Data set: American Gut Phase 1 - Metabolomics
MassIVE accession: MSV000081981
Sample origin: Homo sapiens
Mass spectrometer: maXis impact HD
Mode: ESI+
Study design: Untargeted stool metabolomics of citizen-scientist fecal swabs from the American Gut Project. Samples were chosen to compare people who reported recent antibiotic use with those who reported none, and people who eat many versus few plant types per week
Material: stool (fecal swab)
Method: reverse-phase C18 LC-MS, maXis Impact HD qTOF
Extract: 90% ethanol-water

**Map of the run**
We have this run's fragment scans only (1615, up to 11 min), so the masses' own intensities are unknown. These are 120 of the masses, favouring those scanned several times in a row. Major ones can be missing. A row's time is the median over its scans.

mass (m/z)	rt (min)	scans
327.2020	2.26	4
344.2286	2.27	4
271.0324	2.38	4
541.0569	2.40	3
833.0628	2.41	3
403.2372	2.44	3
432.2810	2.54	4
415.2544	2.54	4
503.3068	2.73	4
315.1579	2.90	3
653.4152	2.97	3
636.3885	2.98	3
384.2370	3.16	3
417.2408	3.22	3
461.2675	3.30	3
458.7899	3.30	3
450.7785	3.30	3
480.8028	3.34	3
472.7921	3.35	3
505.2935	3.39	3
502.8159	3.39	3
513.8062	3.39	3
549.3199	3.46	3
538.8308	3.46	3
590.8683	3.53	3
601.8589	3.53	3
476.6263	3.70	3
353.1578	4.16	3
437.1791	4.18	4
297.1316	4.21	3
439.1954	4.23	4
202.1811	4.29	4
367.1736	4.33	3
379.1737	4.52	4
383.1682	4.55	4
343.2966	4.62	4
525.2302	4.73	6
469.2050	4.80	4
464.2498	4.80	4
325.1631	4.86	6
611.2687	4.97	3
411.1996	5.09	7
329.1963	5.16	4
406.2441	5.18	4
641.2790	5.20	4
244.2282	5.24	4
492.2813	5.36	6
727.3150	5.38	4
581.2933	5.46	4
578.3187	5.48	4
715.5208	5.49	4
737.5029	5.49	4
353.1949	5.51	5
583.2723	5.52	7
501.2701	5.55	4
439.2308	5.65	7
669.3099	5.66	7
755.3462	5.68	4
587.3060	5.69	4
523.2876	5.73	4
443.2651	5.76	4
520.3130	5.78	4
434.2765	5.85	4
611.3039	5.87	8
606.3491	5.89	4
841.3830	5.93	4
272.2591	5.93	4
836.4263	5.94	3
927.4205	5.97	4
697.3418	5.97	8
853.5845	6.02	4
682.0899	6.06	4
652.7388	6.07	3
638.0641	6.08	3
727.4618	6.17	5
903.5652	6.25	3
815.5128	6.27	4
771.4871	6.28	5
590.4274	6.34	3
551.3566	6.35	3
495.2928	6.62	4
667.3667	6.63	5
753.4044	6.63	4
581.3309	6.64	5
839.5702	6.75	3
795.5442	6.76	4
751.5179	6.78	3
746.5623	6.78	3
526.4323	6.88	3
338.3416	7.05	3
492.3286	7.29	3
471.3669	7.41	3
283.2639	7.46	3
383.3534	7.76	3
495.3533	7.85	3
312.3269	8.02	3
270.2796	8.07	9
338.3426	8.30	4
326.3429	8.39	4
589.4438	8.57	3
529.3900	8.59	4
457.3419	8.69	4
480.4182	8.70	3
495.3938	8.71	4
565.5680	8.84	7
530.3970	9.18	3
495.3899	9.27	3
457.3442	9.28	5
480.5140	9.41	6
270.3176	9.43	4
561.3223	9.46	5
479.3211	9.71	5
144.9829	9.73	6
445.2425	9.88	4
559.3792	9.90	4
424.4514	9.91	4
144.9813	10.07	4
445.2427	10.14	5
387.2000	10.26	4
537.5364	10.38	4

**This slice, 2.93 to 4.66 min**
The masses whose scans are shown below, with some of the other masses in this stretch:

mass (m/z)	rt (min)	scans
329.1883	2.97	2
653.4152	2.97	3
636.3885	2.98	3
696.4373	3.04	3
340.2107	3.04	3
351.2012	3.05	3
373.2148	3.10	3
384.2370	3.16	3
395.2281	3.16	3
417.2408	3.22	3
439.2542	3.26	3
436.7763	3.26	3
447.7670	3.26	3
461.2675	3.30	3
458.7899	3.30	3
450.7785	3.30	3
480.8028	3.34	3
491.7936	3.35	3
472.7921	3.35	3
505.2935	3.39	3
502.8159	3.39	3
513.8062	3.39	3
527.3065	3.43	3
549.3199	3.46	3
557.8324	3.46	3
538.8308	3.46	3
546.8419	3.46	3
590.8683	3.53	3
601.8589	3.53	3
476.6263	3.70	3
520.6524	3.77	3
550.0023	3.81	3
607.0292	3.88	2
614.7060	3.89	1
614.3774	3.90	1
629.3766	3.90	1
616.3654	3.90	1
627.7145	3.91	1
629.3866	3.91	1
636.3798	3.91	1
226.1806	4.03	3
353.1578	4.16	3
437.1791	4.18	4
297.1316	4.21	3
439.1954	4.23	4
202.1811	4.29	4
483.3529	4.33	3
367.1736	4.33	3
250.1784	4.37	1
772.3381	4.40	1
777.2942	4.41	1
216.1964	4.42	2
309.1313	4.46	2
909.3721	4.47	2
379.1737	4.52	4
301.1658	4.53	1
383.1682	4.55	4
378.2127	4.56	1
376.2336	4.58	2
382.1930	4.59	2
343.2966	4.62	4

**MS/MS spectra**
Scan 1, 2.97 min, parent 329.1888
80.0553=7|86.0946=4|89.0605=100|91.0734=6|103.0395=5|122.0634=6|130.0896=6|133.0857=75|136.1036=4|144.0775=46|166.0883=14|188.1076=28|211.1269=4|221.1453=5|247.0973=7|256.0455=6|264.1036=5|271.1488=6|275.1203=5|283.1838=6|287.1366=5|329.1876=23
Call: By mass alone: 103.0395 C4H7O3+, 89.0605 C4H9O2+.

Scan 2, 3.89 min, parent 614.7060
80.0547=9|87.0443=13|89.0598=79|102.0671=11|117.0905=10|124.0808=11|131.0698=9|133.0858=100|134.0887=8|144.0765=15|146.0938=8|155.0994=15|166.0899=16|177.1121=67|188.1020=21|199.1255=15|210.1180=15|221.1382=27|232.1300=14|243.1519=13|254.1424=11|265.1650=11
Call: By mass alone: 89.0598 C4H9O2+, 87.0443 C4H7O2+.

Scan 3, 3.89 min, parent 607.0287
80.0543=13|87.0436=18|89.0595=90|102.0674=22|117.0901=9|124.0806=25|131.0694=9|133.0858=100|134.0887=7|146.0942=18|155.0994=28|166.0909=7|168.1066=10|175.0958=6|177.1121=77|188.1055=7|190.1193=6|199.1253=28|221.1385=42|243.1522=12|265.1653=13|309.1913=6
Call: By mass alone: 89.0595 C4H9O2+, 87.0436 C4H7O2+.

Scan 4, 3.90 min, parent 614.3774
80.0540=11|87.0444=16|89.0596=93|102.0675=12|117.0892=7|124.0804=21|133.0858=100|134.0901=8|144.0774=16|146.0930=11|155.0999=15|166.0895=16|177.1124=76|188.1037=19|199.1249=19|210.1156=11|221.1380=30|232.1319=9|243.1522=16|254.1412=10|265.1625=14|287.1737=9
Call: By mass alone: 89.0596 C4H9O2+, 87.0444 C4H7O2+.

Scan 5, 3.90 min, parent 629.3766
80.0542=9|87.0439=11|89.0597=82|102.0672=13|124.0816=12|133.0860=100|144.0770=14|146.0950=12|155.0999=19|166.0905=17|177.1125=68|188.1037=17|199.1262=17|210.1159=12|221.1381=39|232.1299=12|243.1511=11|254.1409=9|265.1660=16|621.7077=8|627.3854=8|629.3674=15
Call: Tentative composition C29H57O14+. This scan alone may not settle the call.
Structure candidates for C29H56O14 [M+H]+, most likely first:
  C#CCOCCOCCOCCOCCOCCOCCOCCOCCOCCOCCOCCOCCOCCO 0.27
  something else 0.73
Assigned peaks:
  m/z 87.0439 C4H7O2+
  m/z 89.0597 C4H9O2+
  m/z 221.1381 C10H21O5+
  m/z 629.3674 C29H57O14+ (precursor)

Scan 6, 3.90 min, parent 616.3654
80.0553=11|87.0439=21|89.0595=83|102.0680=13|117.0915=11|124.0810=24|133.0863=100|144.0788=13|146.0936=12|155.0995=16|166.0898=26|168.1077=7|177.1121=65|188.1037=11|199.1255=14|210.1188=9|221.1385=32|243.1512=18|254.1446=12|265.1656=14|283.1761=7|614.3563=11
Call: Tentative composition C26H54N3O13+. This scan alone may not settle the call.
Structure candidates for C26H53N3O13 [M+H]+, most likely first:
  [N-]=[N+]=NCCOCCOCCOCCOCCOCCOCCOCCOCCOCCOCCOCCOCCO 0.25
  something else 0.75
Assigned peaks:
  m/z 87.0439 C4H7O2+
  m/z 89.0595 C4H9O2+
  m/z 117.0915 C6H13O2+
  m/z 221.1385 C10H21O5+
  m/z 265.1656 C12H25O6+
  m/z 283.1761 C12H27O7+

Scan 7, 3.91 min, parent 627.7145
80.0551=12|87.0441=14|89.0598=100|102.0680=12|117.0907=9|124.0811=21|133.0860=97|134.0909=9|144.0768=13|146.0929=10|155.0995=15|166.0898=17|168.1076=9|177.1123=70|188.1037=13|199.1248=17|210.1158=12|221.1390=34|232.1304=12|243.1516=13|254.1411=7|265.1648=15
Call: By mass alone: 89.0598 C4H9O2+, 87.0441 C4H7O2+.

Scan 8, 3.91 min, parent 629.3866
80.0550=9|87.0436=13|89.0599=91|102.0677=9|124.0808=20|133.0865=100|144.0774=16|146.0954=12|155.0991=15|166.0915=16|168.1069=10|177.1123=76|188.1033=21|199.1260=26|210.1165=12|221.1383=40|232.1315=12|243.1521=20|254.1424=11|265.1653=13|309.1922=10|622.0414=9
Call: By mass alone: 146.0954 C10H12N+, 89.0599 C4H9O2+, 87.0436 C4H7O2+.

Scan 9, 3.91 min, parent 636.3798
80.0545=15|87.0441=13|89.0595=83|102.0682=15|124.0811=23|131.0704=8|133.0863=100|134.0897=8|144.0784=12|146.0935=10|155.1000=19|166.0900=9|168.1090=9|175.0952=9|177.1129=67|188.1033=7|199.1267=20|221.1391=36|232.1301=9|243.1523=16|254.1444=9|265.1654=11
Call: Tentative composition C27H58NO15+. This spectrum alone may not be enough to confirm it.
Structure candidates for C27H54O15 [M+NH4]+, most likely first:
  O=C(O)CCOCCOCCOCCOCCOCCOCCOCCOCCOCCOCCOCCOCCO 0.06
  COC(=O)COCCOCCOCCOCCOCCOCCOCCOCCOCCOCCOCCOCCO 0.06
  something else 0.88
Assigned peaks:
  m/z 87.0441 C4H7O2+
  m/z 89.0595 C4H9O2+
  m/z 131.0704 C6H11O3+
  m/z 175.0952 C8H15O4+
  m/z 221.1391 C10H21O5+
  m/z 265.1654 C12H25O6+

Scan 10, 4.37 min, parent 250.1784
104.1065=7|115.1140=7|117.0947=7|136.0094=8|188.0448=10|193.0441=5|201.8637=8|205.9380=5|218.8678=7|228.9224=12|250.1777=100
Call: The ion is C13H25NNaO2+. This ion alone may not settle the call.

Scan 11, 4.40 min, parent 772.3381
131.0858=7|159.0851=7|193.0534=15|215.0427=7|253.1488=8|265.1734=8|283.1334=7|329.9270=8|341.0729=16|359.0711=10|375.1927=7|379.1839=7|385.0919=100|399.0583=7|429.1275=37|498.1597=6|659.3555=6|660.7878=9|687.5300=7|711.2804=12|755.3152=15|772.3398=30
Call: By mass alone: 131.0858 C10H11+.

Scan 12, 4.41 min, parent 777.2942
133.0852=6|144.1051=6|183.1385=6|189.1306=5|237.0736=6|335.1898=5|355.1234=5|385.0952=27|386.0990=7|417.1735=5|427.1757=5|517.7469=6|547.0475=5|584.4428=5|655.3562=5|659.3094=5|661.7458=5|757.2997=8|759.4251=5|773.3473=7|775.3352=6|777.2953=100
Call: Tentative composition C39H45N4O13+. This scan alone may not settle the call.
Assigned peaks:
  m/z 183.1385 C11H19O2+
  m/z 237.0736 C10H11N3O4+•
  m/z 335.1898 C13H27N4O6+
  m/z 547.0475 C27H15O13+
  m/z 659.3094 C36H43N4O8+
  m/z 777.2953 C39H45N4O13+ (precursor)

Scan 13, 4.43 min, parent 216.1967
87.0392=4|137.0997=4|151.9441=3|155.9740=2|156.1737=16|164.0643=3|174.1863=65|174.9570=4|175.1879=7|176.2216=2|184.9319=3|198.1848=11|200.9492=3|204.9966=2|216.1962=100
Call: The ion is C12H26NO2+. This scan alone may not settle the call.

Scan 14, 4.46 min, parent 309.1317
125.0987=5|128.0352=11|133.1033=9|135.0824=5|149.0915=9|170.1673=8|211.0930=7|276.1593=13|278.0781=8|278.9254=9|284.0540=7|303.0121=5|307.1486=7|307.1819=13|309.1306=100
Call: Tentative composition C14H22NaO6+. This scan alone may not settle the call.

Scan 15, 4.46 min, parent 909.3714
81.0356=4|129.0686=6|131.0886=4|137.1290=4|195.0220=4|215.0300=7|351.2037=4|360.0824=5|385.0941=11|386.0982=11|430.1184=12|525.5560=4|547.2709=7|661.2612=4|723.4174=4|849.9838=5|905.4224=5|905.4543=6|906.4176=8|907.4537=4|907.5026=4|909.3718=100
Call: Tentative composition C42H62NaO20+.
Assigned peaks:
  m/z 129.0686 C10H9+
  m/z 215.0300 C10H8NaO4+
  m/z 385.0941 C11H22NaO13+
  m/z 909.3718 C42H62NaO20+ (precursor)

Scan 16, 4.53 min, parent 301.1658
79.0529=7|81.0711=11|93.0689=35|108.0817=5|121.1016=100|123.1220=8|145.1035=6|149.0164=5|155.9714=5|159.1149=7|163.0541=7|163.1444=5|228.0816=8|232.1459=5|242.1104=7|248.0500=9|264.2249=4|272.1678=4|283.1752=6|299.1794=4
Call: The ion is C15H25O6+. This scan alone may not settle the call.
Assigned peaks:
  m/z 93.0689 C7H9+
  m/z 121.1016 C9H13+
  m/z 163.0541 C13H7+

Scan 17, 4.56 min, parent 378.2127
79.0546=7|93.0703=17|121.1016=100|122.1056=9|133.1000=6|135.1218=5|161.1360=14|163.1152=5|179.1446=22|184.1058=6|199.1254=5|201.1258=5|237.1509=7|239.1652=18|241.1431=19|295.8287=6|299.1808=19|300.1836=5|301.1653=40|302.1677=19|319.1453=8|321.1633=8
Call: The ion is C17H32NO8+. This scan alone may not settle the call.
Assigned peaks:
  m/z 79.0546 C6H7+
  m/z 93.0703 C7H9+
  m/z 121.1016 C9H13+
  m/z 201.1258 C14H17O+
  m/z 239.1652 C14H23O3+
  m/z 241.1431 C13H21O4+
  m/z 301.1653 C15H25O6+ loss of C2H7NO2

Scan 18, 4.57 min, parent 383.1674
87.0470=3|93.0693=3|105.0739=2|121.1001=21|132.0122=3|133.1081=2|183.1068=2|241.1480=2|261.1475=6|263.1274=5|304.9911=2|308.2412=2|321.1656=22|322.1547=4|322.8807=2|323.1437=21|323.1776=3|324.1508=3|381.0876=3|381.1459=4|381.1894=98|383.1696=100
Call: Tentative composition C17H28NaO8+. This scan alone may not settle the call.

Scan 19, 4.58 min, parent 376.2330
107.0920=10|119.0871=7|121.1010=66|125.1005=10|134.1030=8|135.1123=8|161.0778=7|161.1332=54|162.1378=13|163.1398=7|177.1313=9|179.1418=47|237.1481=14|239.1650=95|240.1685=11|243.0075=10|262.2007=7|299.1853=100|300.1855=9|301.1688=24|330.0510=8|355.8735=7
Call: Likely formula C18H30O7 ([M+NH4]+, ion C18H34NO7+). This scan alone may not settle the call.
Assigned peaks:
  m/z 121.1010 C9H13+
  m/z 179.1418 C12H19O+
  m/z 239.1650 C14H23O3+
  m/z 262.2007 C13H28NO4+
  m/z 299.1853 C16H27O5+ loss of C2H7NO2

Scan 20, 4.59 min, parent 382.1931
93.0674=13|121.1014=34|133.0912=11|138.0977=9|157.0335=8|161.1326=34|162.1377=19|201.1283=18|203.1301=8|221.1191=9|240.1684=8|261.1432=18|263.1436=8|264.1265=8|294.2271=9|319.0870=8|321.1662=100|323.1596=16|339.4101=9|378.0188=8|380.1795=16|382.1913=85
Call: By mass alone: 161.1326 C12H17+, 121.1014 C9H13+.

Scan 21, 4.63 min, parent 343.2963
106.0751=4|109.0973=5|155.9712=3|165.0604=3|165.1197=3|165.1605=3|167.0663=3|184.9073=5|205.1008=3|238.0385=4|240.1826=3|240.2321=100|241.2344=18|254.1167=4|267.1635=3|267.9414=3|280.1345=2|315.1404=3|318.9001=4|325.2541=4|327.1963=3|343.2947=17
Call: The ion is C19H39N2O3+. Likely class: Carboxylic acids and derivatives. This scan alone may not settle the call.
Assigned peaks:
  m/z 240.2321 C15H30NO+
  m/z 343.2947 C19H39N2O3+ (precursor)

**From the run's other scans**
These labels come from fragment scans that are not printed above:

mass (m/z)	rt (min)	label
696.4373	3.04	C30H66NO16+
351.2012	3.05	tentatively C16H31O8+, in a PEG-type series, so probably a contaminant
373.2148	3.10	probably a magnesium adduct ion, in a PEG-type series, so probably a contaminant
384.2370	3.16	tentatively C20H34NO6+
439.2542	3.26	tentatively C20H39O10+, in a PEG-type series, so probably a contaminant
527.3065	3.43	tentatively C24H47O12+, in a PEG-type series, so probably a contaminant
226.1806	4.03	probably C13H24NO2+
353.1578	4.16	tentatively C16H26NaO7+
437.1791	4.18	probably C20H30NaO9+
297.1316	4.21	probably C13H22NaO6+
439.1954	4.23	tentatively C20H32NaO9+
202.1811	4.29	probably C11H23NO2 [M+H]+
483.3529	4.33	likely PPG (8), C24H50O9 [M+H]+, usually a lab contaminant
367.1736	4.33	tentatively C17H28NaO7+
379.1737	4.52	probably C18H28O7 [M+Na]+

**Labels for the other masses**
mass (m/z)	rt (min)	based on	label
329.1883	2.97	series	probably an ethoxylated polymer, one of a series with steps of C2H4O
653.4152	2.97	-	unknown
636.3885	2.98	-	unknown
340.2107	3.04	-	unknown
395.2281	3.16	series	probably an ethoxylated polymer, one of a series with steps of C2H4O
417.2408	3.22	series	probably an ethoxylated polymer, one of a series with steps of C2H4O
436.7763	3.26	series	probably an ethoxylated polymer, one of a series with steps of C2H4O
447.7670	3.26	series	probably an ethoxylated polymer, one of a series with steps of C2H4O
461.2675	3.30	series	probably an ethoxylated polymer, one of a series with steps of C2H4O
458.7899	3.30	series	probably an ethoxylated polymer, one of a series with steps of C2H4O
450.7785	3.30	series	probably an ethoxylated polymer, one of a series with steps of C2H4O
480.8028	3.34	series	probably an ethoxylated polymer, one of a series with steps of C2H4O
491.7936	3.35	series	probably an ethoxylated polymer, one of a series with steps of C2H4O
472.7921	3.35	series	probably an ethoxylated polymer, one of a series with steps of C2H4O
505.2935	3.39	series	probably an ethoxylated polymer, one of a series with steps of C2H4O
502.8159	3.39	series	probably an ethoxylated polymer, one of a series with steps of C2H4O
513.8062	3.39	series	probably an ethoxylated polymer, one of a series with steps of C2H4O
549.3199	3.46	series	probably an ethoxylated polymer, one of a series with steps of C2H4O
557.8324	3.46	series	probably an ethoxylated polymer, one of a series with steps of C2H4O
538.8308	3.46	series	probably an ethoxylated polymer, one of a series with steps of C2H4O
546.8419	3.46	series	probably an ethoxylated polymer, one of a series with steps of C2H4O
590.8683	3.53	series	probably an ethoxylated polymer, one of a series with steps of C2H4O
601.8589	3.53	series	probably an ethoxylated polymer, one of a series with steps of C2H4O
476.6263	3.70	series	probably an ethoxylated polymer, one of a series with steps of C2H4O
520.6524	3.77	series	probably an ethoxylated polymer, one of a series with steps of C2H4O
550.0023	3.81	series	probably an ethoxylated polymer, one of a series with steps of C2H4O
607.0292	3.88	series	probably an ethoxylated polymer, one of a series with steps of C2H4O
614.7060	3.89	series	probably an ethoxylated polymer, one of a series with steps of C2H4O
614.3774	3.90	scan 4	unknown
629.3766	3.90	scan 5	tentatively C29H57O14+, in a PEG-type series, so probably a contaminant
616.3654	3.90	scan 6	tentatively C26H54N3O13+
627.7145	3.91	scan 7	unknown
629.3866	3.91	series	probably an ethoxylated polymer, one of a series with steps of C2H4O
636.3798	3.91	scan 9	tentatively C27H58NO15+
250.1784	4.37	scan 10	probably C13H25NNaO2+
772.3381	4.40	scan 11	unknown
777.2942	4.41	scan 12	tentatively C39H45N4O13+
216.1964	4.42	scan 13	probably C12H26NO2+
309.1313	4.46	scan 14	tentatively C14H22NaO6+
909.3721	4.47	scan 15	tentatively C42H62NaO20+, in a PEG-type series, so probably a contaminant
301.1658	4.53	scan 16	probably C15H25O6+
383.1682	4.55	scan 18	tentatively C17H28NaO8+
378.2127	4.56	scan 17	probably C17H32NO8+
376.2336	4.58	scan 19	probably C18H30O7 [M+NH4]+
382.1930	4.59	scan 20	unknown
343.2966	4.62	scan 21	probably C19H39N2O3+